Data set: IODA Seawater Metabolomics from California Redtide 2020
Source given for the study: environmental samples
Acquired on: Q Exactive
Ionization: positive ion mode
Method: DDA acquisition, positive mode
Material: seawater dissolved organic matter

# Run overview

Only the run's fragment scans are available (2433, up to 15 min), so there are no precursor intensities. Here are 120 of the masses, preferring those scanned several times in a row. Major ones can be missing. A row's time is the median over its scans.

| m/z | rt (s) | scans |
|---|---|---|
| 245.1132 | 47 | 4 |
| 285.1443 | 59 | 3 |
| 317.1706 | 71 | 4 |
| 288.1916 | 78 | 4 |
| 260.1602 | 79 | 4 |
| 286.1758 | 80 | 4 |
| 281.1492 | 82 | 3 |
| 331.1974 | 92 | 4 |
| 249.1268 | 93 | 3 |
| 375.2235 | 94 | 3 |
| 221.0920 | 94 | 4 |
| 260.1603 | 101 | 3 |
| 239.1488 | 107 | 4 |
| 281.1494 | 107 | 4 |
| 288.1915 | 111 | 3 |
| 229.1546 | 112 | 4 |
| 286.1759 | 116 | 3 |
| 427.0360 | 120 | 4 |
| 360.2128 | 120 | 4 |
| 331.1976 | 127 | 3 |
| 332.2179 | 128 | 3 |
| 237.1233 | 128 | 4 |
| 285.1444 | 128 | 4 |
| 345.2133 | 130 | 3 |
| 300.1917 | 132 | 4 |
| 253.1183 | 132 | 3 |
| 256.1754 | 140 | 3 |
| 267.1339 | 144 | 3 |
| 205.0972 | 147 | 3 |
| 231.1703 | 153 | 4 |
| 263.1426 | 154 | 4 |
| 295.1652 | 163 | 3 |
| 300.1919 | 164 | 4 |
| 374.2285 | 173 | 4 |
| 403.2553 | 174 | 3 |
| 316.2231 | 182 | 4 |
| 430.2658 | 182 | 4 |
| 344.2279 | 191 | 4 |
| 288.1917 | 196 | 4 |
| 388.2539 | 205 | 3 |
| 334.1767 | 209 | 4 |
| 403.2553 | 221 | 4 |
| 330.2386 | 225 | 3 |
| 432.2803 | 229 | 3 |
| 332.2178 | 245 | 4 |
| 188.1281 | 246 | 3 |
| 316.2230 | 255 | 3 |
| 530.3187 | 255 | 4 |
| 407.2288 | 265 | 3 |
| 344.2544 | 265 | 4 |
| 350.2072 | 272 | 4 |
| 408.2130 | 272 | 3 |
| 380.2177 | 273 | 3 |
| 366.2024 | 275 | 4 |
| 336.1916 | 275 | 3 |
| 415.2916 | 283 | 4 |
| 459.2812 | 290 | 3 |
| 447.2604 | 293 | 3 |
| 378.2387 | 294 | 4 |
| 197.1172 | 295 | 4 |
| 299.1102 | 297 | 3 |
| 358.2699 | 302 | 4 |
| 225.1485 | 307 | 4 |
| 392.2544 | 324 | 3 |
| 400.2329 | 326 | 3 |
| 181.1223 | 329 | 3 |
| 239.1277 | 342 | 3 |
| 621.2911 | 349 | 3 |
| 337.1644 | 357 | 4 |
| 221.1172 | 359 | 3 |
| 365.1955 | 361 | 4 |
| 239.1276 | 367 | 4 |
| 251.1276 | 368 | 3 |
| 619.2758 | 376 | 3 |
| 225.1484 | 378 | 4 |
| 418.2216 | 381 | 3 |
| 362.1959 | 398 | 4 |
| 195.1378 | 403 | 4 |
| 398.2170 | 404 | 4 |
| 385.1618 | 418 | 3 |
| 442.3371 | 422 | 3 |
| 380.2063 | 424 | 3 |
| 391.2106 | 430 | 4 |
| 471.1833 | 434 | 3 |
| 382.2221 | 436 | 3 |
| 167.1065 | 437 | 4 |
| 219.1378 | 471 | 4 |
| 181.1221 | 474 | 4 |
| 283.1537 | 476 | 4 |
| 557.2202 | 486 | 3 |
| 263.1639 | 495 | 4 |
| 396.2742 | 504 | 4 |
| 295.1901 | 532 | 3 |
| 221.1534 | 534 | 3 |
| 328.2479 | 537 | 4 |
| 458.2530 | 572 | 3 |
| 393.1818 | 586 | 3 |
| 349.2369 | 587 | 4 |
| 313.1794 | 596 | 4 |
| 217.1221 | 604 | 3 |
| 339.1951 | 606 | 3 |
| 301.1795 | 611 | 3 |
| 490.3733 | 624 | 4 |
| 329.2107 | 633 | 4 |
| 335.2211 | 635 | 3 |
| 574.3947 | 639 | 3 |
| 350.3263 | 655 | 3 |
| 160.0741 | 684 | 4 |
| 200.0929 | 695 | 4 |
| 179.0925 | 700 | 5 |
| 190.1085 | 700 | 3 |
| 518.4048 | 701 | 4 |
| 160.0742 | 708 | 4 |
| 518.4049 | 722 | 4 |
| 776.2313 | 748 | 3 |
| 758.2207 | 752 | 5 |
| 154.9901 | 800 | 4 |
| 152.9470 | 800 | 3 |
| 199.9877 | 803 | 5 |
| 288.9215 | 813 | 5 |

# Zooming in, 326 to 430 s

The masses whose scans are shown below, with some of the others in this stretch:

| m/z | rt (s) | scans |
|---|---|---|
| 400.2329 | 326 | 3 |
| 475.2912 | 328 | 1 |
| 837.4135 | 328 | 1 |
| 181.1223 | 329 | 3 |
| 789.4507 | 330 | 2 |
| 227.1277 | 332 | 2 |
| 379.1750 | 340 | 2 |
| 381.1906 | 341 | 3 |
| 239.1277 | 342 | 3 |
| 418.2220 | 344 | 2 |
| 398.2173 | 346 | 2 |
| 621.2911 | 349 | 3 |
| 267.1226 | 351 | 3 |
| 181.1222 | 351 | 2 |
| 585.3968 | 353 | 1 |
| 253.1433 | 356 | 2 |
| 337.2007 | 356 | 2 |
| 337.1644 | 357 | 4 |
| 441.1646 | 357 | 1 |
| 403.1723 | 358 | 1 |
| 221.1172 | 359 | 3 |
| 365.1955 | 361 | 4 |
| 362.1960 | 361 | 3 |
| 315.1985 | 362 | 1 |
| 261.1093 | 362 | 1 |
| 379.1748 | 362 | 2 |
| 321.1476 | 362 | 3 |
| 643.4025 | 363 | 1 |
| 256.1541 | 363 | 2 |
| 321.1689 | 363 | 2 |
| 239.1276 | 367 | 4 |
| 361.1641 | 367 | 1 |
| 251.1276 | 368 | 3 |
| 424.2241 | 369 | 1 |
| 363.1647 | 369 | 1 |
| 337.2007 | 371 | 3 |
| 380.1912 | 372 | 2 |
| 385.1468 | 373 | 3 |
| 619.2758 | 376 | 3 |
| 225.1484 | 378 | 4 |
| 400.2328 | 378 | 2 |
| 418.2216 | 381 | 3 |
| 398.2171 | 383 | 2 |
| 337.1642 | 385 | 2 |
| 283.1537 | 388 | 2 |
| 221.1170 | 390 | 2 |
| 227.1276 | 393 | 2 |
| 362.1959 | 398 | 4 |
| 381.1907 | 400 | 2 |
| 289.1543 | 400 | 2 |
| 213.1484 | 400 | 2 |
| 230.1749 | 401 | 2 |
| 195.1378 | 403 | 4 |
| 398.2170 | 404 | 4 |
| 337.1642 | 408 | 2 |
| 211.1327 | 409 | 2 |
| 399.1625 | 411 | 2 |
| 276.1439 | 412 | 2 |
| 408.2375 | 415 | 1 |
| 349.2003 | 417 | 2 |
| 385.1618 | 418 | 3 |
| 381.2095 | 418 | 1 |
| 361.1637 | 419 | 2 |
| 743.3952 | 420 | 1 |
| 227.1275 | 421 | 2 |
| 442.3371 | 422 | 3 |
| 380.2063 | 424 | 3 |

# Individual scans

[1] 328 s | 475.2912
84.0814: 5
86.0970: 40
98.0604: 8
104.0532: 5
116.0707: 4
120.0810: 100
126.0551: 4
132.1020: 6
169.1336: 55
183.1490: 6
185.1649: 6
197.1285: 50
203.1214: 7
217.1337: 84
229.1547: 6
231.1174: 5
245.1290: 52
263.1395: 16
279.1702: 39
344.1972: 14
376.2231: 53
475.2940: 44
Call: Likely formula C25H38N4O5 ([M+H]+, ion C25H39N4O5+).
Fragment ions:
  475.2940 C25H39N4O5+ (precursor)
  376.2231 C20H30N3O4+ (loss of C5H9NO)
  344.1972 C19H26N3O3+ (loss of C6H13NO2)
  279.1702 C15H23N2O3+ (loss of C10H16N2O2)
  263.1395 C14H19N2O3+
  245.1290 C14H17N2O2+
  231.1174 C18H15+
  229.1547 C11H21N2O3+
  217.1337 C13H17N2O+
  197.1285 C10H17N2O2+
  185.1649 C10H21N2O+
  183.1490 C10H19N2O+
  169.1336 C9H17N2O+
  132.1020 C6H14NO2+
  126.0551 C6H8NO2+
  120.0810 C8H10N+
  116.0707 C5H10NO2+
  98.0604 C5H8NO+
  86.0970 C5H12N+
  84.0814 C5H10N+

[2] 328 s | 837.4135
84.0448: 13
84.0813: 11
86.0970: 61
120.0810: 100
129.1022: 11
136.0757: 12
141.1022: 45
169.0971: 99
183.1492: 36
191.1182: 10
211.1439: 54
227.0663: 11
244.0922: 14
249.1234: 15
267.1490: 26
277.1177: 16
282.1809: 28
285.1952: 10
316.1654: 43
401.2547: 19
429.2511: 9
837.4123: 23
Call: Likely formula C41H56N8O11 ([M+H]+, ion C41H57N8O11+).
Fragment ions:
  837.4123 C41H57N8O11+ (precursor)
  316.1654 C17H22N3O3+
  282.1809 C14H24N3O3+
  277.1177 C14H17N2O4+
  267.1490 C17H19N2O+
  249.1234 C13H17N2O3+
  244.0922 C9H14N3O5+
  227.0663 C9H11N2O5+
  211.1439 C11H19N2O2+
  191.1182 C11H15N2O+
  183.1492 C10H19N2O+
  169.0971 C8H13N2O2+
  141.1022 C7H13N2O+
  136.0757 C8H10NO+
  129.1022 C6H13N2O+
  120.0810 C8H10N+
  86.0970 C5H12N+
  84.0813 C5H10N+
  84.0448 C4H6NO+

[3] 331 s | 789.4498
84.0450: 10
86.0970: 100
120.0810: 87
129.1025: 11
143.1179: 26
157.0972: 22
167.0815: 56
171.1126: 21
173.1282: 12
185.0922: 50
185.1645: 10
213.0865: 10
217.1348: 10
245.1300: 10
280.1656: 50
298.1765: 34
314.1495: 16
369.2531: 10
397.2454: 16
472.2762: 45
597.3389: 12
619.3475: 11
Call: Likely formula C38H60N8O10 ([M+H]+, ion C38H61N8O10+).
Fragment ions:
  472.2762 C21H38N5O7+
  369.2531 C23H33N2O2+
  314.1495 C17H20N3O3+
  298.1765 C14H24N3O4+
  280.1656 C14H22N3O3+
  213.0865 C9H13N2O4+
  185.1645 C10H21N2O+
  185.0922 C8H13N2O3+
  173.1282 C8H17N2O2+
  171.1126 C8H15N2O2+
  167.0815 C8H11N2O2+
  157.0972 C7H13N2O2+
  143.1179 C7H15N2O+
  129.1025 C6H13N2O+
  120.0810 C8H10N+
  86.0970 C5H12N+
  84.0450 C4H6NO+

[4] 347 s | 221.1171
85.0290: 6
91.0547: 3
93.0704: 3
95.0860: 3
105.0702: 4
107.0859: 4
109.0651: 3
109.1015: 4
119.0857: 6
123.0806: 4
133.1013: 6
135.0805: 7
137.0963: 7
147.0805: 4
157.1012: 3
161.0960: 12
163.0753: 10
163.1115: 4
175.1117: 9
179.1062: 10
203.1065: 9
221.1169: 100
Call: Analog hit: Eremofortin B | CC(C)=C1CC2(C)C(=CC1=O)C1OC1C(O)C2C | [M+H]+ | delta -28.0313 | -C2H4. That gives C13H16O3 ([M+H]+). The scaffold is a hypothesis.
Fragment ions:
  221.1169 C13H17O3+ (precursor)
  203.1065 C13H15O2+ (loss of H2O)
  179.1062 C11H15O2+ (loss of C2H2O)
  175.1117 C12H15O+ (loss of CH2O2)
  163.1115 C11H15O+ (loss of C2H2O2)
  163.0753 C10H11O2+ (loss of C3H6O)
  161.0960 C11H13O+ (loss of C2H4O2)
  157.1012 C12H13+ (loss of CH2O2 + H2O)
  147.0805 C10H11O+ (loss of C3H6O2)
  137.0963 C9H13O+ (loss of C4H4O2)
  135.0805 C9H11O+ (loss of C4H6O2)
  133.1013 C10H13+ (loss of C3H4O3)
  123.0806 C8H11O+ (loss of C5H6O2)
  119.0857 C9H11+ (loss of C4H6O3)
  109.0651 C7H9O+ (loss of C6H8O2)
  107.0859 C8H11+ (loss of C5H6O3)
  105.0702 C8H9+ (loss of C5H8O3)
  95.0860 C7H11+ (loss of C6H6O3)
  93.0704 C7H9+ (loss of C6H8O3)
  91.0547 C7H7+ (loss of C6H10O3)

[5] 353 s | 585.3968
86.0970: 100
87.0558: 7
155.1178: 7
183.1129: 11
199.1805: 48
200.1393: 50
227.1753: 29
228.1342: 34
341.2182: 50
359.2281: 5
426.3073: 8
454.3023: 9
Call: Likely formula C28H52N6O7 ([M+H]+, ion C28H53N6O7+).
Fragment ions:
  454.3023 C22H40N5O5+ (loss of C6H13NO2)
  426.3073 C21H40N5O4+ (loss of C7H13NO3)
  359.2281 C16H31N4O5+
  341.2182 C16H29N4O4+
  228.1342 C10H18N3O3+
  227.1753 C12H23N2O2+
  200.1393 C9H18N3O2+
  199.1805 C11H23N2O+
  183.1129 C9H15N2O2+
  155.1178 C8H15N2O+
  87.0558 C3H7N2O+
  86.0970 C5H12N+

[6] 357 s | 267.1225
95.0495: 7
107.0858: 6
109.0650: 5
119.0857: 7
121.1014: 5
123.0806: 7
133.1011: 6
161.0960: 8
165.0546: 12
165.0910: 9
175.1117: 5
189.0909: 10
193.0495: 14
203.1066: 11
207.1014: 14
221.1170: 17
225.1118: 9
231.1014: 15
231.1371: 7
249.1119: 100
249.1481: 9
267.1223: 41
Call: Likely formula C14H18O5 ([M+H]+, ion C14H19O5+).
Fragment ions:
  267.1223 C14H19O5+ (precursor)
  249.1119 C14H17O4+ (loss of H2O)
  231.1014 C14H15O3+ (loss of 2 H2O)
  225.1118 C12H17O4+ (loss of C2H2O)
  221.1170 C13H17O3+ (loss of CH2O2)
  207.1014 C12H15O3+ (loss of C2H4O2)
  203.1066 C13H15O2+ (loss of CH2O2 + H2O)
  193.0495 C10H9O4+ (loss of C4H10O)
  189.0909 C12H13O2+ (loss of C2H6O3)
  175.1117 C12H15O+ (loss of C2H4O4)
  165.0910 C10H13O2+ (loss of C4H6O3)
  165.0546 C9H9O3+ (loss of C5H10O2)
  161.0960 C11H13O+ (loss of C3H6O4)
  133.1011 C10H13+ (loss of C4H6O5)
  123.0806 C8H11O+ (loss of C6H8O4)
  121.1014 C9H13+ (loss of C5H6O5)
  119.0857 C9H11+ (loss of C5H8O5)
  109.0650 C7H9O+ (loss of C7H10O4)
  107.0858 C8H11+ (loss of C6H8O5)
  95.0495 C6H7O+ (loss of C8H12O4)

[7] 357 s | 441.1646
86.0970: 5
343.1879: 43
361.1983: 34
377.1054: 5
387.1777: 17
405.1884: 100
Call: Likely formula C20H31ClO7 ([M+Na]+, ion C20H31ClNaO7+).
Fragment ions:
  405.1884 C20H30NaO7+ (loss of HCl)
  361.1983 C19H30NaO5+ (loss of CHClO2)
  343.1879 C19H28NaO4+ (loss of CH3ClO3)

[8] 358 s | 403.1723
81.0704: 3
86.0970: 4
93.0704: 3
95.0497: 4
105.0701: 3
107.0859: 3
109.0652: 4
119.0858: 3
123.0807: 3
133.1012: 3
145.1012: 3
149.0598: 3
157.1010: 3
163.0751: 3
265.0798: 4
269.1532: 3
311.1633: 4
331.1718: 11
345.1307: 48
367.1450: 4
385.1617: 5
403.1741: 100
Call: Likely formula C20H28O7 ([M+Na]+, ion C20H28NaO7+).
Fragment ions:
  403.1741 C20H28NaO7+ (precursor)
  385.1617 C20H26NaO6+ (loss of H2O)
  345.1307 C17H22NaO6+ (loss of C3H6O)
  269.1532 C18H21O2+
  163.0751 C10H11O2+
  157.1010 C12H13+
  149.0598 C9H9O2+
  145.1012 C11H13+
  133.1012 C10H13+
  123.0807 C8H11O+
  119.0858 C9H11+
  109.0652 C7H9O+
  107.0859 C8H11+
  105.0701 C8H9+
  95.0497 C6H7O+
  93.0704 C7H9+
  81.0704 C6H9+

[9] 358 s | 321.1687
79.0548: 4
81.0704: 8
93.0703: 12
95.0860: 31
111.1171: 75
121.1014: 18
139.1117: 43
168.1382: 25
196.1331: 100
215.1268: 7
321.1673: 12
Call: Ion formula probably C18H25O5+.
Fragment ions:
  321.1673 C18H25O5+ (precursor)
  139.1117 C9H15O+ (loss of C9H10O4)
  121.1014 C9H13+
  111.1171 C8H15+
  95.0860 C7H11+
  93.0703 C7H9+
  81.0704 C6H9+
  79.0548 C6H7+

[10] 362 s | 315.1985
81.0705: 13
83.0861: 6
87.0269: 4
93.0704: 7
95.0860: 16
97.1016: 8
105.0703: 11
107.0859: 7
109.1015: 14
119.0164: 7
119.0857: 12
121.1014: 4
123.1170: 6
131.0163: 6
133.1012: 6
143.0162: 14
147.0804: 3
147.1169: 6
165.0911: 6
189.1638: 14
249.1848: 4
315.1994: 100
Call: Formula candidates: C17H31O3S+ 0.54. If C17H31O3S+: assigned product ions: 249.1848 C16H25O2+, 189.1638 C14H21+, 165.0911 C10H13O2+, 147.1169 C11H15+, 147.0804 C10H11O+, 143.0162 C6H7O2S+, 133.1012 C10H13+, 131.0163 C5H7O2S+, 123.1170 C9H15+, 121.1014 C9H13+, 119.0857 C9H11+, 119.0164 C4H7O2S+, 109.1015 C8H13+, 107.0859 C8H11+, 105.0703 C8H9+, 97.1016 C7H13+, 95.0860 C7H11+, 93.0704 C7H9+, 87.0269 C4H7S+, 83.0861 C6H11+, 81.0705 C6H9+.

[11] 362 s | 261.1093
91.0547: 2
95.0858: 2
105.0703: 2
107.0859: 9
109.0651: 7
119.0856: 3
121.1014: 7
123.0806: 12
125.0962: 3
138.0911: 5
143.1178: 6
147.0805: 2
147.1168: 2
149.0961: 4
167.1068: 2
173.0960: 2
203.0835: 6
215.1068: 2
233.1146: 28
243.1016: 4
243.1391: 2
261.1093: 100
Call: Likely formula C13H18O4 ([M+Na]+, ion C13H18NaO4+). This ion alone may not settle the call.
Fragment ions:
  261.1093 C13H18NaO4+ (precursor)
  233.1146 C12H18NaO3+ (loss of CO)
  173.0960 C12H13O+
  167.1068 C10H15O2+ (loss of C3H3NaO2)
  149.0961 C10H13O+ (loss of C3H5NaO3)
  147.1168 C11H15+ (loss of C2H3NaO4)
  147.0805 C10H11O+ (loss of C3H7NaO3)
  125.0962 C8H13O+ (loss of C5H5NaO3)
  123.0806 C8H11O+ (loss of C5H7NaO3)
  121.1014 C9H13+ (loss of C4H5NaO4)
  119.0856 C9H11+ (loss of C4H7NaO4)
  109.0651 C7H9O+ (loss of C6H9NaO3)
  107.0859 C8H11+ (loss of C5H7NaO4)
  105.0703 C8H9+ (loss of C5H9NaO4)
  95.0858 C7H11+ (loss of C6H7NaO4)
  91.0547 C7H7+ (loss of C6H11NaO4)

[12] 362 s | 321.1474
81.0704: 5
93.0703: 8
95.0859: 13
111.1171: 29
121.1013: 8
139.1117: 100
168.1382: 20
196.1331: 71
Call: Ion formula probably C13H25N2O5S+.
Possible structures for C13H24N2O5S [M+H]+ (probability):
  CCCCCCC=CC(=O)NCC(=O)NCCS(=O)(=O)O (in silico): 14%
  other: 86%
Fragment ions:
  196.1331 C11H18NO2+ (loss of C2H7NO3S)
  168.1382 C10H18NO+ (loss of C3H7NO4S)
  139.1117 C9H15O+ (loss of C4H10N2O4S)
  121.1013 C9H13+
  111.1171 C8H15+
  95.0859 C7H11+
  93.0703 C7H9+
  81.0704 C6H9+

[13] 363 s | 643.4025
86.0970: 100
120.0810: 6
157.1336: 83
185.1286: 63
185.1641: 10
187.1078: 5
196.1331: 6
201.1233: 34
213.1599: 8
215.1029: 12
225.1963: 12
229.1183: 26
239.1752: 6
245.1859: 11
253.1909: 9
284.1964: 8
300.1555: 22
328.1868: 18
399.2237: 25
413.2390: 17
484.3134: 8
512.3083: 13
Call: Likely formula C30H54N6O9 ([M+H]+, ion C30H55N6O9+).
Fragment ions:
  512.3083 C24H42N5O7+ (loss of C6H13NO2)
  484.3134 C23H42N5O6+ (loss of C7H13NO3)
  413.2390 C19H33N4O6+
  399.2237 C18H31N4O6+
  328.1868 C15H26N3O5+
  300.1555 C13H22N3O5+
  284.1964 C14H26N3O3+
  253.1909 C14H25N2O2+
  245.1859 C12H25N2O3+
  239.1752 C13H23N2O2+
  229.1183 C10H17N2O4+
  225.1963 C13H25N2O+
  215.1029 C9H15N2O4+
  213.1599 C11H21N2O2+
  201.1233 C9H17N2O3+
  196.1331 C11H18NO2+
  187.1078 C8H15N2O3+
  185.1286 C9H17N2O2+
  157.1336 C8H17N2O+
  120.0810 C8H10N+
  86.0970 C5H12N+

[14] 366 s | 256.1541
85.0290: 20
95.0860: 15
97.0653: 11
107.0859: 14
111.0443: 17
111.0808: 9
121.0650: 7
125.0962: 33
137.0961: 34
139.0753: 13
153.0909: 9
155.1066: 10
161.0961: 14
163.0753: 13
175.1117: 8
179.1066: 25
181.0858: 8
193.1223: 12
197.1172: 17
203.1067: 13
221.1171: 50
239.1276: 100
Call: Comes out with scan 11, and together they fit one molecule, C13H18O4, as [M+Na]+ there and [M+NH4]+ here. So this ion is probably C13H22NO4+.
Fragment ions:
  239.1276 C13H19O4+ (loss of NH3)
  221.1171 C13H17O3+ (loss of H2O + NH3)
  203.1067 C13H15O2+ (loss of 2 H2O + NH3)
  197.1172 C11H17O3+ (loss of C2H5NO)
  193.1223 C12H17O2+ (loss of CH5NO2)
  181.0858 C10H13O3+ (loss of C3H9NO)
  179.1066 C11H15O2+ (loss of C2H7NO2)
  175.1117 C12H15O+
  163.0753 C10H11O2+
  161.0961 C11H13O+
  155.1066 C9H15O2+ (loss of C4H7NO2)
  153.0909 C9H13O2+ (loss of C4H9NO2)
  139.0753 C8H11O2+ (loss of C5H11NO2)
  137.0961 C9H13O+ (loss of C4H9NO3)
  125.0962 C8H13O+ (loss of C5H9NO3)
  121.0650 C8H9O+ (loss of C5H13NO3)
  111.0808 C7H11O+ (loss of C6H11NO3)
  111.0443 C6H7O2+ (loss of C7H15NO2)
  107.0859 C8H11+ (loss of C5H11NO4)
  97.0653 C6H9O+ (loss of C7H13NO3)
  95.0860 C7H11+ (loss of C6H11NO4)
  85.0290 C4H5O2+ (loss of C9H17NO2)

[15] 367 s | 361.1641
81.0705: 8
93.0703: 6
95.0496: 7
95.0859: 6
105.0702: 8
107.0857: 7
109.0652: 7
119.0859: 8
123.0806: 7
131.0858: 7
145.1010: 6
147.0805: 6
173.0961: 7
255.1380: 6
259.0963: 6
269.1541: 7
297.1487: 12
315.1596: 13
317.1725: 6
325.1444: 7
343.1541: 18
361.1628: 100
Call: Formula only (level 4): ion C20H25O6+; adduct uncertain.
Fragment ions:
  361.1628 C20H25O6+ (precursor)
  343.1541 C20H23O5+ (loss of H2O)
  325.1444 C20H21O4+ (loss of 2 H2O)
  315.1596 C19H23O4+ (loss of CH2O2)
  297.1487 C19H21O3+ (loss of CH2O2 + H2O)
  269.1541 C18H21O2+ (loss of C2H4O4)
  259.0963 C15H15O4+ (loss of C5H10O2)
  255.1380 C17H19O2+ (loss of C3H6O4)
  173.0961 C12H13O+ (loss of C8H12O5)
  147.0805 C10H11O+
  145.1010 C11H13+
  131.0858 C10H11+
  123.0806 C8H11O+
  119.0859 C9H11+
  109.0652 C7H9O+
  107.0857 C8H11+
  105.0702 C8H9+
  95.0859 C7H11+
  95.0496 C6H7O+
  93.0703 C7H9+
  81.0705 C6H9+

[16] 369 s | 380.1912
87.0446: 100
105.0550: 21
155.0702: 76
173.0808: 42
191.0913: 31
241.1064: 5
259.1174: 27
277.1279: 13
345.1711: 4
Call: Likely CC(O)CC(=O)OC(C)CC(=O)OC(C)CC(=O)OC(C)CC(=O)O (C16H26O9, [M+NH4]+).
Possible structures for C16H26O9 [M+NH4]+ (probability):
  CC(O)CC(=O)OC(C)CC(=O)OC(C)CC(=O)OC(C)CC(=O)O: 71%
  other: 29%
Fragment ions:
  277.1279 C12H21O7+ (loss of C4H9NO2)
  259.1174 C12H19O6+ (loss of C4H11NO3)
  191.0913 C8H15O5+ (loss of C8H15NO4)
  173.0808 C8H13O4+
  155.0702 C8H11O3+
  105.0550 C4H9O3+
  87.0446 C4H7O2+

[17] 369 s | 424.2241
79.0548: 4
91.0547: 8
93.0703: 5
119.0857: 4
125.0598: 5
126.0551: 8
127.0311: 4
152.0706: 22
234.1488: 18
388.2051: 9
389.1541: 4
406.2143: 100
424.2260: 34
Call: Likely formula C23H34ClNO4 ([M+H]+, ion C23H35ClNO4+).
Fragment ions:
  424.2260 C23H35ClNO4+ (precursor)
  406.2143 C23H33ClNO3+ (loss of H2O)
  388.2051 C23H31ClNO2+ (loss of 2 H2O)
  234.1488 C14H20NO2+ (loss of C9H15ClO2)
  152.0706 C8H10NO2+
  127.0311 C7H8Cl+
  126.0551 C6H8NO2+
  125.0598 C7H9O2+
  119.0857 C9H11+
  93.0703 C7H9+
  91.0547 C7H7+
  79.0548 C6H7+

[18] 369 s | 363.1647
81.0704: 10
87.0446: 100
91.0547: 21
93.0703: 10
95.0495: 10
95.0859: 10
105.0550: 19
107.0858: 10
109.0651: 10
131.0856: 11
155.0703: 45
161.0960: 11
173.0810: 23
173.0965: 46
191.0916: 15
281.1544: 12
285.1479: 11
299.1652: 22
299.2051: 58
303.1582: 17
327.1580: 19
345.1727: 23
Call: Comes out with scan 16, and the two masses fit one molecule, C16H26O9, as [M+NH4]+ there and [M+H]+ here. [M+H]+ of C16H26O9; best candidate, uncertain: CC(O)CC(=O)OC(C)CC(=O)OC(C)CC(=O)OC(C)CC(=O)O.
Possible structures for C16H26O9 [M+H]+ (probability):
  CC(O)CC(=O)OC(C)CC(=O)OC(C)CC(=O)OC(C)CC(=O)O: 69%
  other: 31%
Fragment ions:
  191.0916 C8H15O5+ (loss of C8H12O4)
  173.0965 C12H13O+
  173.0810 C8H13O4+ (loss of C8H14O5)
  161.0960 C11H13O+
  155.0703 C8H11O3+
  131.0856 C10H11+
  109.0651 C7H9O+
  107.0858 C8H11+
  105.0550 C4H9O3+
  95.0859 C7H11+
  95.0495 C6H7O+
  93.0703 C7H9+
  91.0547 C7H7+
  87.0446 C4H7O2+
  81.0704 C6H9+

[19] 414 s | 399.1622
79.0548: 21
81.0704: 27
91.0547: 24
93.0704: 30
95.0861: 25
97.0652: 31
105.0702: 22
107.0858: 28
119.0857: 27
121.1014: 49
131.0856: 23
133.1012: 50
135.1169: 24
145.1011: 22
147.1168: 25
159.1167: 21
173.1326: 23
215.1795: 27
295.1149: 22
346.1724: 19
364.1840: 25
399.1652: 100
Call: Likely formula C17H28O9 ([M+Na]+, ion C17H28NaO9+). A better scan would help confirm this.
Possible structures for C17H28O9 [M+Na]+ (probability):
  COC(=O)CC(C)OC(=O)CC(C)OC(=O)CC(C)OC(=O)CC(C)O (in silico): 13%
  other: 87%
Fragment ions:
  399.1652 C17H28NaO9+ (precursor)
  295.1149 C13H20NaO6+ (loss of C4H8O3)
  173.1326 C13H17+
  159.1167 C12H15+
  147.1168 C11H15+
  145.1011 C11H13+
  135.1169 C10H15+
  133.1012 C10H13+
  131.0856 C10H11+
  121.1014 C9H13+
  119.0857 C9H11+
  107.0858 C8H11+
  105.0702 C8H9+
  97.0652 C6H9O+
  95.0861 C7H11+
  93.0704 C7H9+
  91.0547 C7H7+
  81.0704 C6H9+
  79.0548 C6H7+

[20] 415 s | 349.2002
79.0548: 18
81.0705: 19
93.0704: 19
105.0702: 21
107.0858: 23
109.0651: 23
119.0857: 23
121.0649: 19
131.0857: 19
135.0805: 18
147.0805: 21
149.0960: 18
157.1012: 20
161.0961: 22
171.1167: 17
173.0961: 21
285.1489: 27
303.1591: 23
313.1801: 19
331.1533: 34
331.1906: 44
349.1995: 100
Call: Likely formula C20H28O5 ([M+H]+, ion C20H29O5+).
Fragment ions:
  349.1995 C20H29O5+ (precursor)
  331.1906 C20H27O4+ (loss of H2O)
  313.1801 C20H25O3+ (loss of 2 H2O)
  303.1591 C18H23O4+ (loss of C2H6O)
  285.1489 C18H21O3+
  173.0961 C12H13O+ (loss of C8H16O4)
  171.1167 C13H15+ (loss of C7H14O5)
  161.0961 C11H13O+ (loss of C9H16O4)
  157.1012 C12H13+ (loss of C8H16O5)
  149.0960 C10H13O+
  147.0805 C10H11O+
  135.0805 C9H11O+
  131.0857 C10H11+
  121.0649 C8H9O+
  119.0857 C9H11+
  109.0651 C7H9O+
  107.0858 C8H11+
  105.0702 C8H9+
  93.0704 C7H9+
  81.0705 C6H9+
  79.0548 C6H7+

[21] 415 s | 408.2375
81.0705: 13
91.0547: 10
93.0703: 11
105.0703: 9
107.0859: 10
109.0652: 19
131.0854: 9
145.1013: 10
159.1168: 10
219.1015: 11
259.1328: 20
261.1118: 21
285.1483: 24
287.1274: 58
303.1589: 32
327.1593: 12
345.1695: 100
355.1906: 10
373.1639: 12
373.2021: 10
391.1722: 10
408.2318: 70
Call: Formula candidates: C22H34NO6+ 0.54. If C22H34NO6+: peaks explained: 373.2021 C22H29O5+, 355.1906 C22H27O4+, 345.1695 C20H25O5+, 327.1593 C20H23O4+, 303.1589 C18H23O4+, 261.1118 C15H17O4+, 259.1328 C16H19O3+, 219.1015 C13H15O3+, 159.1168 C12H15+, 145.1013 C11H13+, 131.0854 C10H11+, 109.0652 C7H9O+, 107.0859 C8H11+, 105.0703 C8H9+, 93.0703 C7H9+, 91.0547 C7H7+, 81.0705 C6H9+.

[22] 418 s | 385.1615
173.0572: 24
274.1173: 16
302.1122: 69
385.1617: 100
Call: Ion formula probably C20H26NaO6+.
Fragment ions:
  385.1617 C20H26NaO6+ (precursor)
  302.1122 C15H19NaO5+•
  274.1173 C14H19NaO4+•
  173.0572 C9H10NaO2+

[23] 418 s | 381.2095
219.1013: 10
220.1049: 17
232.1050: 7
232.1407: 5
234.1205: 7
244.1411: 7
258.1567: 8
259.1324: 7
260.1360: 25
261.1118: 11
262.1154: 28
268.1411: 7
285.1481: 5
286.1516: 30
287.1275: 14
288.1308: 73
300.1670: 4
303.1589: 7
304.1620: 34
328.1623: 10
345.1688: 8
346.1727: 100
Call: Ion formula probably C20H30NO6+. The selected precursor is its M+1 isotope peak.

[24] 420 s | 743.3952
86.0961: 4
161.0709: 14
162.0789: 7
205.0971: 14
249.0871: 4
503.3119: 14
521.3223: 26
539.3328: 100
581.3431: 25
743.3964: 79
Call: Formula candidates: C36H59N2O14+ 0.28. Losses from the precursor: C6H10O5 to 581.3431.

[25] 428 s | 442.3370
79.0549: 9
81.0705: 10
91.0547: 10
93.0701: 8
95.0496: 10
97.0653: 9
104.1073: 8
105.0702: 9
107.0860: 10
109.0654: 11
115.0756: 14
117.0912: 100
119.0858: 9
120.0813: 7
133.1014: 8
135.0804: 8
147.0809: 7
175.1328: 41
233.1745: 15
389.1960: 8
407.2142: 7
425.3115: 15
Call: [M+NH4]+ of C21H44O8; probably PPG (7), CC(O)COC(C)COC(C)COC(C)COC(C)COC(C)COC(C)CO or a near isomer.
Possible structures for C21H44O8 [M+NH4]+ (probability):
  PPG (7), CC(O)COC(C)COC(C)COC(C)COC(C)COC(C)COC(C)CO: 24%
  CC(O)COCC(C)OCC(C)OCC(C)OCC(C)OCC(C)OCC(C)O: 3%
  OCCCOCCCOCCCOCCCOCCCOCCCOCCCO: 3%
  other: 70%
Fragment ions:
  425.3115 C21H45O8+ (loss of NH3)
  233.1745 C12H25O4+
  175.1328 C9H19O3+
  147.0809 C10H11O+
  135.0804 C9H11O+
  133.1014 C10H13+
  119.0858 C9H11+
  117.0912 C6H13O2+
  115.0756 C6H11O2+
  109.0654 C7H9O+
  107.0860 C8H11+
  105.0702 C8H9+
  97.0653 C6H9O+
  95.0496 C6H7O+
  93.0701 C7H9+
  91.0547 C7H7+
  81.0705 C6H9+
  79.0549 C6H7+

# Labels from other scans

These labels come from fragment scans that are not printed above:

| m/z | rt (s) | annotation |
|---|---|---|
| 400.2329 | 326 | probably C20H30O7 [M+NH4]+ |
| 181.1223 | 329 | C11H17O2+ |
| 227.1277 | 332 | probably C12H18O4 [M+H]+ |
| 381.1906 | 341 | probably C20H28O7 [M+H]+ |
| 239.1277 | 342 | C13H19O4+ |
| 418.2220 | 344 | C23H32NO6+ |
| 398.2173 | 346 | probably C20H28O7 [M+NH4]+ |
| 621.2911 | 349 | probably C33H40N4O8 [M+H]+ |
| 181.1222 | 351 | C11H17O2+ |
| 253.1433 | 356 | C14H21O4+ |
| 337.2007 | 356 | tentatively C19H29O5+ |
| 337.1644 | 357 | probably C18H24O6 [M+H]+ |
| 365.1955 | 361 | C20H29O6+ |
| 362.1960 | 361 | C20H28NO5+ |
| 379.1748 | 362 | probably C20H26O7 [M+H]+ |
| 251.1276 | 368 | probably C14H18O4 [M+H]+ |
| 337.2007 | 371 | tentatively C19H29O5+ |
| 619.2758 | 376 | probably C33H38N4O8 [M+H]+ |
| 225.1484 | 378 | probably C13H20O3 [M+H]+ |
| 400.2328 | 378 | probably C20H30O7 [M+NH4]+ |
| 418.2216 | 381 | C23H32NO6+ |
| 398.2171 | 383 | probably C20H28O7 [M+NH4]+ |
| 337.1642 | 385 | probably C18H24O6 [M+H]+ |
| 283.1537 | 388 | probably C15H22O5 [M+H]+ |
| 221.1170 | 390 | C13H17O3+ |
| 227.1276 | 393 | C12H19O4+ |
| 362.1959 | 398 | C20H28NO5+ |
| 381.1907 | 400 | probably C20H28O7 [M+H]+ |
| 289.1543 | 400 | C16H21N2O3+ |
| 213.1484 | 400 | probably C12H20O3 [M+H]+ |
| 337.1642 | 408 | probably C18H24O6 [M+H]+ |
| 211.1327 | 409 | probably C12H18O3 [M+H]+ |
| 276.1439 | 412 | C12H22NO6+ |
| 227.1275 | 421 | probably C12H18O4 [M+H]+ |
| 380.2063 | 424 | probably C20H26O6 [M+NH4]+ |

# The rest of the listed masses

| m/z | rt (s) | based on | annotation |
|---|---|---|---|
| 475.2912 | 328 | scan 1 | probably C25H38N4O5 [M+H]+ |
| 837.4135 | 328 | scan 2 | probably C41H56N8O11 [M+H]+ |
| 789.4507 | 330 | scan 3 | probably C38H60N8O10 [M+H]+ |
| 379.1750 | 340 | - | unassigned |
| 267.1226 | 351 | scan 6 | probably C14H18O5 [M+H]+ |
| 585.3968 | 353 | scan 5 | probably C28H52N6O7 [M+H]+ |
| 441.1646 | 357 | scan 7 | probably C20H31ClO7 [M+Na]+ |
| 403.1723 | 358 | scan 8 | probably C20H28O7 [M+Na]+ |
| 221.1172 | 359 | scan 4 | probably C13H16O3 [M+H]+ |
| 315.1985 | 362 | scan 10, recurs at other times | unassigned (perhaps background, or a peak's tail) |
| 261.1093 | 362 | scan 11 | probably C13H18O4 [M+Na]+ |
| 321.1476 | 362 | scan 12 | tentatively C13H25N2O5S+ |
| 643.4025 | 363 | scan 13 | probably C30H54N6O9 [M+H]+ |
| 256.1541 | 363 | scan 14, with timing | probably [M+NH4]+ of the molecule that gives 261.1093 (C13H18O4) |
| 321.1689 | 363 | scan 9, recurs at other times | tentatively C18H25O5+ (perhaps background, or a peak's tail) |
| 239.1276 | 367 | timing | probably [M+H]+ of the molecule that gives 261.1093 (C13H18O4) |
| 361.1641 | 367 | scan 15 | C20H25O6+ |
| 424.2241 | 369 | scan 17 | probably C23H34ClNO4 [M+H]+ |
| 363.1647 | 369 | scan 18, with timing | probably [M+H]+ of the molecule that gives 380.1912 (C16H26O9) |
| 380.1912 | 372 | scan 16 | likely CC(O)CC(=O)OC(C)CC(=O)OC(C)CC(=O)OC(C)CC(=O)O, C16H26O9 [M+NH4]+ |
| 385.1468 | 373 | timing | probably [M+Na]+ of the molecule that gives 380.1912 (C16H26O9) |
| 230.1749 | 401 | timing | probably [M+NH4]+ of the molecule that gives 213.1484 (C12H20O3) |
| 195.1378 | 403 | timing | probably [M+H-H2O]+ of the molecule that gives 213.1484 (C12H20O3) |
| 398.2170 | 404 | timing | probably [M+NH4]+ of the molecule that gives 381.1907 (C20H28O7) |
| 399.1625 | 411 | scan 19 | probably C17H28O9 [M+Na]+ |
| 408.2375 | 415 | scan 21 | unassigned |
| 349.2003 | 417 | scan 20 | probably C20H28O5 [M+H]+ |
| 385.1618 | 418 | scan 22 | tentatively C20H26NaO6+ |
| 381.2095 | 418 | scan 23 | perhaps an isotope peak of C20H30NO6+ |
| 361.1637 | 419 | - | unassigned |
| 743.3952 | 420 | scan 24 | unassigned |
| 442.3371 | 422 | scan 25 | likely PPG (7) or an isomer, C21H44O8 [M+NH4]+, usually a lab contaminant |

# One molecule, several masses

- At 362 s, 3 masses probably come from one molecule, C13H18O4: 261.1093 [M+Na]+, 239.1276 [M+H]+ and 256.1541 [M+NH4]+.
- At 372 s, 3 masses probably come from one molecule, likely CC(O)CC(=O)OC(C)CC(=O)OC(C)CC(=O)OC(C)CC(=O)O (C16H26O9): 380.1912 [M+NH4]+, 363.1647 [M+H]+ and 385.1468 [M+Na]+.
- At 400 s, 2 masses probably come from one molecule, C20H28O7: 381.1907 [M+H]+ and 398.2170 [M+NH4]+.
- At 400 s, 3 masses probably come from one molecule, C12H20O3: 213.1484 [M+H]+, 230.1749 [M+NH4]+ and 195.1378 [M+H-H2O]+.